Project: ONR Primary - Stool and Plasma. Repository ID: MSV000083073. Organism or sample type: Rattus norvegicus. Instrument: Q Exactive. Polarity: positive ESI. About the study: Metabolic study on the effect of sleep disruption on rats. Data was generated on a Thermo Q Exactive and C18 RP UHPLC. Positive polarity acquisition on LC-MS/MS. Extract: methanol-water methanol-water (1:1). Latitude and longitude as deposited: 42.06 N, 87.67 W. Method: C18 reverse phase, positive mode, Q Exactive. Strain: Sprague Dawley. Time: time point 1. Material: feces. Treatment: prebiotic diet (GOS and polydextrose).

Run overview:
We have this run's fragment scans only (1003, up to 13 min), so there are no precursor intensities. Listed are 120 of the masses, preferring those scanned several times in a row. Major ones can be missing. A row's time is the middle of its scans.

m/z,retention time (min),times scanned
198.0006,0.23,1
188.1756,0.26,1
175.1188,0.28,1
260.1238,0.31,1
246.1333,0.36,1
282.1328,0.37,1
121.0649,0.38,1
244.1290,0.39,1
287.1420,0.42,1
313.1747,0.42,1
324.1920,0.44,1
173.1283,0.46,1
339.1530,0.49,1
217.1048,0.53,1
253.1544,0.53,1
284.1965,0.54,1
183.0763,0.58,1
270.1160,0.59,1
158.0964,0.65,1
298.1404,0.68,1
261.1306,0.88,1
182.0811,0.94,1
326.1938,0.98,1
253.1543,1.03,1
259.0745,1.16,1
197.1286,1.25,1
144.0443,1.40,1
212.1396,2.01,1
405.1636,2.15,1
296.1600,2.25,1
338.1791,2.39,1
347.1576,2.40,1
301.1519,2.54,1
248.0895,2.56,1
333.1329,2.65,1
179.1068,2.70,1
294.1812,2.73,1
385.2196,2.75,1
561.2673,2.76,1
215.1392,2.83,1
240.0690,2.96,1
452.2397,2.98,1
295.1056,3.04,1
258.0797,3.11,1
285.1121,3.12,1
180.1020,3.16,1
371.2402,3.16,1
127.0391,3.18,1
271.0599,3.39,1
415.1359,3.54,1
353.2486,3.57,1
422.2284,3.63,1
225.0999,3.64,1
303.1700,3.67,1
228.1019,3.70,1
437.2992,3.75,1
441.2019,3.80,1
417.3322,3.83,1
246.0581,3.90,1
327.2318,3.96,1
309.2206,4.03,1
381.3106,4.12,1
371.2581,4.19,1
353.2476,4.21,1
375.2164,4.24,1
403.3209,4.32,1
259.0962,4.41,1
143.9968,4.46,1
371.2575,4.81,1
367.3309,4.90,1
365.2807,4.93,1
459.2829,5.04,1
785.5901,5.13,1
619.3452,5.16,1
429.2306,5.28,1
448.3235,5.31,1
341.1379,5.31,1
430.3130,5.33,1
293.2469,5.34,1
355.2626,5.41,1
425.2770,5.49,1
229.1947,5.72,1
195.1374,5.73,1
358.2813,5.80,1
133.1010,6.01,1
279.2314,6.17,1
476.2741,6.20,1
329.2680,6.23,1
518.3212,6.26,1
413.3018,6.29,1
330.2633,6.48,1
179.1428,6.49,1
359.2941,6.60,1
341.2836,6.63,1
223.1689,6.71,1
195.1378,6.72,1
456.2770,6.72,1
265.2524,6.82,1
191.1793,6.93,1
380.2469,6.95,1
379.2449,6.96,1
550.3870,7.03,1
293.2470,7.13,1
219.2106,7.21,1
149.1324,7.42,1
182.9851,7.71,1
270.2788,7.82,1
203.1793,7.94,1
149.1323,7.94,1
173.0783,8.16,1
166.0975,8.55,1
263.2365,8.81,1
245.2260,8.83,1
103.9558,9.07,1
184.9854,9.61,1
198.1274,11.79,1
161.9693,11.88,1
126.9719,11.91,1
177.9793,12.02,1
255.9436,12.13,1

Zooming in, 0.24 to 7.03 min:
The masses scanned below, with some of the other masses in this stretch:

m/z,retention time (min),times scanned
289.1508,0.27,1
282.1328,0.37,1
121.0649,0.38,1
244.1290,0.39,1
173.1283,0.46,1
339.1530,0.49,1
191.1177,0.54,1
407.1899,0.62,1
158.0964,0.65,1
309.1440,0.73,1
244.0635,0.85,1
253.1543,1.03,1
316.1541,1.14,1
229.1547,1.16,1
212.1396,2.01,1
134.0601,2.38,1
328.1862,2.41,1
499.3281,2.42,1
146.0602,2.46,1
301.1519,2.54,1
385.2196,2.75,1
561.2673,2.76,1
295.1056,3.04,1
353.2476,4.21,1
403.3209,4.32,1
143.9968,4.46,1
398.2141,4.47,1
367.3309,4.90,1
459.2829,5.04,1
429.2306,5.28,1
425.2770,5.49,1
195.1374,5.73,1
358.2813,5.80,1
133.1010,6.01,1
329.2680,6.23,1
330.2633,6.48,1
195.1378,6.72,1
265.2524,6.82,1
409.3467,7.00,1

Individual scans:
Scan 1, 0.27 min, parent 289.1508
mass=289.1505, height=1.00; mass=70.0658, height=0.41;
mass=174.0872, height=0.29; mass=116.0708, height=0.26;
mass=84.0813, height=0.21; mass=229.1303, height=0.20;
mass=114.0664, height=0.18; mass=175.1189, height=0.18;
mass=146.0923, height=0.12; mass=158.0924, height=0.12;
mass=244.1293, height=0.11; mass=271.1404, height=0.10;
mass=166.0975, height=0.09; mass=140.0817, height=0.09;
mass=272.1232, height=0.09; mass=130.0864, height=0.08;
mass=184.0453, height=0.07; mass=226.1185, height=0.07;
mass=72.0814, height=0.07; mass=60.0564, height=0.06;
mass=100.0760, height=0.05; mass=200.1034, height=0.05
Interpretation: Best ion formula, uncertain: C11H21N4O5+. Another ion of the same compound would help confirm this.
Peak formulas, by exact mass:
  289.1505 = C11H21N4O5+ precursor
  271.1404 = C11H19N4O4+ (H2O lost)
  244.1293 = C10H18N3O4+ (CH3NO lost)
  229.1303 = C9H17N4O3+ (C2H4O2 lost)
  226.1185 = C10H16N3O3+ (CH5NO2 lost)
  200.1034 = C8H14N3O3+ (C3H7NO2 lost)
  175.1189 = C6H15N4O2+
  174.0872 = C6H12N3O3+
  166.0975 = C8H12N3O+
  158.0924 = C6H12N3O2+
  146.0923 = C5H12N3O2+
  140.0817 = C6H10N3O+
  130.0864 = C6H12NO2+
  116.0708 = C5H10NO2+
  114.0664 = C4H8N3O+
  100.0760 = C5H10NO+
  84.0813 = C5H10N+
  72.0814 = C4H10N+
  70.0658 = C4H8N+

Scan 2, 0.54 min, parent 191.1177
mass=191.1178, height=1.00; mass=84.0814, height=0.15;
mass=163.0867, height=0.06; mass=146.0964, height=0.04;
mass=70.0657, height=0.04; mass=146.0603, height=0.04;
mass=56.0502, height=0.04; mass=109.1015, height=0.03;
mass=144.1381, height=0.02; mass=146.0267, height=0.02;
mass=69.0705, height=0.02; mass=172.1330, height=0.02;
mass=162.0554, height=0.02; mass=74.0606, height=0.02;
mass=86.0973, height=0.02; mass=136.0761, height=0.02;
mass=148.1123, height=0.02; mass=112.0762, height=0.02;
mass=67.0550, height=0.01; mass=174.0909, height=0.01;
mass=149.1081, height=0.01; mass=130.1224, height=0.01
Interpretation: Ion formula C11H15N2O+; adduct and structure open.
Peak formulas, by exact mass:
  191.1178 = C11H15N2O+ precursor
  174.0909 = C11H12NO+ (NH3 lost)
  163.0867 = C9H11N2O+ (C2H4 lost)
  149.1081 = C9H13N2+ (C2H2O lost)
  148.1123 = C10H14N+ (HNCO lost)
  146.0964 = C10H12N+ (CH3NO lost)
  146.0603 = C9H8NO+ (C2H7N lost)
  136.0761 = C8H10NO+ (C3H5N lost)
  112.0762 = C6H10NO+ (C5H5N lost)
  109.1015 = C8H13+ (C3H2N2O lost)
  86.0973 = C5H12N+
  84.0814 = C5H10N+
  74.0606 = C3H8NO+
  70.0657 = C4H8N+
  69.0705 = C5H9+
  67.0550 = C5H7+
  56.0502 = C3H6N+

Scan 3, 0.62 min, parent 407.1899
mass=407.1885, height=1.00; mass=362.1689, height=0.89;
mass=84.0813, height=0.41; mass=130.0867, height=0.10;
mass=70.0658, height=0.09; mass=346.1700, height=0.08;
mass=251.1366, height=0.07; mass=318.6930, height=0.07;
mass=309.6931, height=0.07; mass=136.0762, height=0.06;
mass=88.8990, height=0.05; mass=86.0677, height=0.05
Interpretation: Best ion formula, uncertain: C17H28N4NaO6+. Another ion of the same compound would help confirm this.
Peak formulas, by exact mass:
  407.1885 = C17H28N4NaO6+ precursor
  362.1689 = C16H25N3NaO5+ (CH3NO lost)
  251.1366 = C11H20N2NaO3+
  136.0762 = C8H10NO+
  130.0867 = C6H12NO2+
  84.0813 = C5H10N+
  70.0658 = C4H8N+

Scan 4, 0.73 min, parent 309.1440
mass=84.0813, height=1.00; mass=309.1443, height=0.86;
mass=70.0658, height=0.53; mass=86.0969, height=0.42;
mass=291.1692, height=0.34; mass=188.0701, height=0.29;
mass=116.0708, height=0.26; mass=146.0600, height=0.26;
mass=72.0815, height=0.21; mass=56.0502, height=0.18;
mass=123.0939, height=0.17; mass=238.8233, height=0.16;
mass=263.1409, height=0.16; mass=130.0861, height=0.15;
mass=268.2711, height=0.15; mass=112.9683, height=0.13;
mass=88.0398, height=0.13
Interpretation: Best ion formula, uncertain: C15H21N2O5+.
Peak formulas, by exact mass:
  309.1443 = C15H21N2O5+ precursor
  188.0701 = C11H10NO2+
  146.0600 = C9H8NO+
  130.0861 = C6H12NO2+
  116.0708 = C5H10NO2+
  88.0398 = C3H6NO2+
  86.0969 = C5H12N+
  84.0813 = C5H10N+
  72.0815 = C4H10N+
  70.0658 = C4H8N+
  56.0502 = C3H6N+

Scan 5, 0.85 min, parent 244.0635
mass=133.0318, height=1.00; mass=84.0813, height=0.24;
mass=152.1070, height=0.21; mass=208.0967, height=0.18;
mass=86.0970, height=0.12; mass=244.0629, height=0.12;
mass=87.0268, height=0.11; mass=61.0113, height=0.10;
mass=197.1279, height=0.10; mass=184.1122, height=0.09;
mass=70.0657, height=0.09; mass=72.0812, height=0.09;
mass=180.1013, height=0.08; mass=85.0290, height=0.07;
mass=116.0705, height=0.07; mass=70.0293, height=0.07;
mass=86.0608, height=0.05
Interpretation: Formula candidates: C10H14NO4S+ 0.83. The first would be C10H13NO4S as [M+H]+. Under C10H14NO4S+: fragments: 180.1013 C10H14NO2+, 152.1070 C9H14NO+, 133.0318 C5H9O2S+, 116.0705 C5H10NO2+, 87.0268 C4H7S+, 86.0608 C4H8NO+, 85.0290 C4H5O2+, 84.0813 C5H10N+, 72.0812 C4H10N+, 70.0657 C4H8N+, 70.0293 C3H4NO+, 61.0113 C2H5S+.

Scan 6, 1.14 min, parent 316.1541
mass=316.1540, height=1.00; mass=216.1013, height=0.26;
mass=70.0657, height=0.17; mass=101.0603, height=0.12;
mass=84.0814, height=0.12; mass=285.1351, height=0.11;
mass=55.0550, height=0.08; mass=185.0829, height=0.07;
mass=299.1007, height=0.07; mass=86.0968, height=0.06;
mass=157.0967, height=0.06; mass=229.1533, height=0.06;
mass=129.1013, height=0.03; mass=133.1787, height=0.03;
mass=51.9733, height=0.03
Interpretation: Ion formula C18H22NO4+; adduct and structure open.
Peak formulas, by exact mass:
  316.1540 = C18H22NO4+ precursor
  216.1013 = C13H14NO2+
  185.0829 = C12H11NO+•
  101.0603 = C5H9O2+
  86.0968 = C5H12N+
  84.0814 = C5H10N+
  70.0657 = C4H8N+
  55.0550 = C4H7+

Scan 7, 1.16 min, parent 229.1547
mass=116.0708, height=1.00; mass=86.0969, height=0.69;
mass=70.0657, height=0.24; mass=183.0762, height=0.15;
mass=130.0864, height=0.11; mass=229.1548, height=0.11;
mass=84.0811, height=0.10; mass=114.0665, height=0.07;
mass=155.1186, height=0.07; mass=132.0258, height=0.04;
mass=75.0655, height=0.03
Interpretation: Likely formula C11H20N2O3 ([M+H]+, ion C11H21N2O3+). Likely class: Carboxylic acids and derivatives.
Peak formulas, by exact mass:
  229.1548 = C11H21N2O3+ precursor
  155.1186 = C8H15N2O+ (C3H6O2 lost)
  130.0864 = C6H12NO2+ (C5H9NO lost)
  116.0708 = C5H10NO2+
  86.0969 = C5H12N+
  84.0811 = C5H10N+
  70.0657 = C4H8N+
Candidates for C11H20N2O3 [M+H]+, with the chance of each:
  H-Ile-Pro-OH, CCC(C)C(N)C(=O)N1CCCC1C(=O)O (0.18)
  Leucylproline, CC(C)CC(N)C(=O)N1CCCC1C(=O)O (0.14)
  not listed (0.68)

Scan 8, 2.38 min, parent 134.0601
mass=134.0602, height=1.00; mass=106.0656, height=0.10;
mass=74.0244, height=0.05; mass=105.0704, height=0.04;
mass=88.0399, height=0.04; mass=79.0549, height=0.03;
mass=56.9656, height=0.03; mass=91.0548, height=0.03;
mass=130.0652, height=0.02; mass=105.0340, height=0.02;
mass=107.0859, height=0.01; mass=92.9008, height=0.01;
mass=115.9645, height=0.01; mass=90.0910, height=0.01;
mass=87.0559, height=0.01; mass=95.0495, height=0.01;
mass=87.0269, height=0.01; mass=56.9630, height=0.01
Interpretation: Likely formula C8H7NO ([M+H]+, ion C8H8NO+).

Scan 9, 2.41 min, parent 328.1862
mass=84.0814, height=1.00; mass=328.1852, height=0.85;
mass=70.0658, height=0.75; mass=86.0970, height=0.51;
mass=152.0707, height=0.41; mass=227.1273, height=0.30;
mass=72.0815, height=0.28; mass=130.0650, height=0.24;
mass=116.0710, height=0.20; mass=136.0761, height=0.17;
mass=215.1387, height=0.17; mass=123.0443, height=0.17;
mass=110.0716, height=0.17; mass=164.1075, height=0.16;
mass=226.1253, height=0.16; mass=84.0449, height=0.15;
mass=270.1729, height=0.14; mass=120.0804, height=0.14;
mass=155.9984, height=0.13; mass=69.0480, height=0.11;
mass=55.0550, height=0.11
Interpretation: Best ion formula, uncertain: C15H26N3O5+. Another ion of the same compound would help confirm this.
Peak formulas, by exact mass:
  328.1852 = C15H26N3O5+ precursor
  227.1273 = C12H19O4+
  215.1387 = C10H19N2O3+
  164.1075 = C10H14NO+
  152.0707 = C8H10NO2+
  136.0761 = C8H10NO+
  130.0650 = C9H8N+
  123.0443 = C7H7O2+
  120.0804 = C8H10N+
  116.0710 = C5H10NO2+
  110.0716 = C5H8N3+
  86.0970 = C5H12N+
  84.0814 = C5H10N+
  84.0449 = C4H6NO+
  72.0815 = C4H10N+
  70.0658 = C4H8N+
  55.0550 = C4H7+

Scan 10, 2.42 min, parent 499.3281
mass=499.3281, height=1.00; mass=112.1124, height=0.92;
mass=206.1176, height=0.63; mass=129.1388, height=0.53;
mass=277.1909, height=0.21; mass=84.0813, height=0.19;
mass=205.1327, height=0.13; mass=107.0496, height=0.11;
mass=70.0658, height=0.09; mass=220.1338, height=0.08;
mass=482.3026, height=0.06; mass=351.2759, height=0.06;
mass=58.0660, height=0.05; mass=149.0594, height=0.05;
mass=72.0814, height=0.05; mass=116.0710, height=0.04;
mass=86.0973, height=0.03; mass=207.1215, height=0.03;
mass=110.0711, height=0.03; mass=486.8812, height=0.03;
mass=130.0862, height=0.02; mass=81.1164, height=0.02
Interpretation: Tentatively O=C(CCc1ccccc1O)NCCCNCCCCNCCCNC(=O)CCc1ccccc1O or a related isomer (C28H42N4O4, [M+H]+). Likely class: Phenols.
Peak formulas, by exact mass:
  499.3281 = C28H43N4O4+ precursor
  482.3026 = C28H40N3O4+ (NH3 lost)
  351.2759 = C19H35N4O2+
  277.1909 = C16H25N2O2+
  220.1338 = C13H18NO2+
  206.1176 = C12H16NO2+
  149.0594 = C9H9O2+
  129.1388 = C7H17N2+
  112.1124 = C7H14N+
  107.0496 = C7H7O+
  84.0813 = C5H10N+
  72.0814 = C4H10N+
  70.0658 = C4H8N+
  58.0660 = C3H8N+
Candidates for C28H42N4O4 [M+H]+, with the chance of each:
  O=C(CCc1ccccc1O)NCCCNCCCCNCCCNC(=O)CCc1ccccc1O (0.17)
  NCCCNCCCCN(CCCNC(=O)CCc1ccc(O)cc1)C(=O)CCc1ccc(O)cc1 (in silico) (0.07)
  O=C(CCc1ccc(O)cc1)NCCCNCCCCNCCCNC(=O)CCc1ccc(O)cc1 (0.04)
  not listed (0.72)

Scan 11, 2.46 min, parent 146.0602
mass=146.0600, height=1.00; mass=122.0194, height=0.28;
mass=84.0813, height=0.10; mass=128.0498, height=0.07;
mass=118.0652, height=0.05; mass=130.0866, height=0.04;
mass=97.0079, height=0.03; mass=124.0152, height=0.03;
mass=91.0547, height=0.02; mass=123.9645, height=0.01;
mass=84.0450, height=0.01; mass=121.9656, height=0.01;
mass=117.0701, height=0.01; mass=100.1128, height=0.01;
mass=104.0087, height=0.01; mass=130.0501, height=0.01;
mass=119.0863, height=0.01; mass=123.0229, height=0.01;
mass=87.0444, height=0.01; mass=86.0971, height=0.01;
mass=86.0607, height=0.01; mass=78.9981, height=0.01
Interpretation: Ion formula C9H8NO+; adduct and structure open.

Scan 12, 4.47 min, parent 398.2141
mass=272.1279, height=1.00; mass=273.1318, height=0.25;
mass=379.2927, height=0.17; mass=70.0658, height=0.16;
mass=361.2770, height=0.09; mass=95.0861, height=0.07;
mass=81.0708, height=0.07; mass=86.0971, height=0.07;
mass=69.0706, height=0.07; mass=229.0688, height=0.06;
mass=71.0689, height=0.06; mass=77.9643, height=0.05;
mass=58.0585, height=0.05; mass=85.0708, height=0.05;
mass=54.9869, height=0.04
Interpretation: Low-mass fragments fit 95.0861 C7H11+, 86.0971 C5H12N+, 70.0658 C4H8N+, 69.0706 C5H9+. Formula candidates: C18H33NNaO7+ 0.25.

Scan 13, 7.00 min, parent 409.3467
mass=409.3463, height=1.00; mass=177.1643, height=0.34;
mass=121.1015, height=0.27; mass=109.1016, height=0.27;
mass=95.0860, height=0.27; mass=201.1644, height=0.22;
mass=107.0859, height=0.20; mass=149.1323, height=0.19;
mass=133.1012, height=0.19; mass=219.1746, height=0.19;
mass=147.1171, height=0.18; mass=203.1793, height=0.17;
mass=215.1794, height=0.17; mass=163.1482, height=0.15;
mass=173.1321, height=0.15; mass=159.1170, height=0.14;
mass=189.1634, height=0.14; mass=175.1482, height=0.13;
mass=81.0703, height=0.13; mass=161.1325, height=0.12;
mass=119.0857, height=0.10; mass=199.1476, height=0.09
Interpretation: Best ion formula, uncertain: C29H45O+. This scan alone may not settle the call.
Peak formulas, by exact mass:
  409.3463 = C29H45O+ precursor
  219.1746 = C15H23O+
  215.1794 = C16H23+
  203.1793 = C15H23+
  201.1644 = C15H21+
  199.1476 = C15H19+
  189.1634 = C14H21+
  177.1643 = C13H21+
  175.1482 = C13H19+
  173.1321 = C13H17+
  163.1482 = C12H19+
  161.1325 = C12H17+
  159.1170 = C12H15+
  149.1323 = C11H17+
  147.1171 = C11H15+
  133.1012 = C10H13+
  121.1015 = C9H13+
  119.0857 = C9H11+
  109.1016 = C8H13+
  107.0859 = C8H11+
  95.0860 = C7H11+
  81.0703 = C6H9+

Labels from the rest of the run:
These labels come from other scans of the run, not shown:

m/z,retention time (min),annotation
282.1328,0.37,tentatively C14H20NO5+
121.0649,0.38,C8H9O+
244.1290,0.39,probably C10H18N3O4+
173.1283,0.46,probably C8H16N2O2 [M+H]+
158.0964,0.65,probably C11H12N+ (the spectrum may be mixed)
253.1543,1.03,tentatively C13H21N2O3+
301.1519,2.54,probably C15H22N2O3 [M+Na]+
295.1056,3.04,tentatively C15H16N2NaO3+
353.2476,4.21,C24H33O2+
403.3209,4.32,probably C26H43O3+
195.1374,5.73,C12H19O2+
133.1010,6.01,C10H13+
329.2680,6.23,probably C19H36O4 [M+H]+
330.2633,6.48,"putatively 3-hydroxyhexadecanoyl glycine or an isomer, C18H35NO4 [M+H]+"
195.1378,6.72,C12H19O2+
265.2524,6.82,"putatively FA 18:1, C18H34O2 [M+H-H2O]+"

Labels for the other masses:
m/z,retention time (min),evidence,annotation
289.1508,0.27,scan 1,tentatively C11H21N4O5+
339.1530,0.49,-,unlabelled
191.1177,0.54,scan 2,C11H15N2O+
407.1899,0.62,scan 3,tentatively C17H28N4NaO6+
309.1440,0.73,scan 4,tentatively C15H21N2O5+
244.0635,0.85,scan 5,unlabelled
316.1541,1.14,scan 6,C18H22NO4+
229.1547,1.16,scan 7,probably C11H20N2O3 [M+H]+
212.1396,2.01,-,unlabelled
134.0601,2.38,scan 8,probably C8H7NO [M+H]+
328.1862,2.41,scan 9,tentatively C15H26N3O5+
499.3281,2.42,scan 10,"tentatively O=C(CCc1ccccc1O)NCCCNCCCCNCCCNC(=O)CCc1ccccc1O or an isomer, C28H42N4O4 [M+H]+"
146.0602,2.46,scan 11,probably C9H8NO+
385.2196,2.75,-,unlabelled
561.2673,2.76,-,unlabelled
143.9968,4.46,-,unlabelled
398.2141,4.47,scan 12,unlabelled
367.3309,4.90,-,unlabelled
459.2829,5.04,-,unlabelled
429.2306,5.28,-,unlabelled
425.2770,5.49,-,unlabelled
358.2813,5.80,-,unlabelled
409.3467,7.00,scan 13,tentatively C29H45O+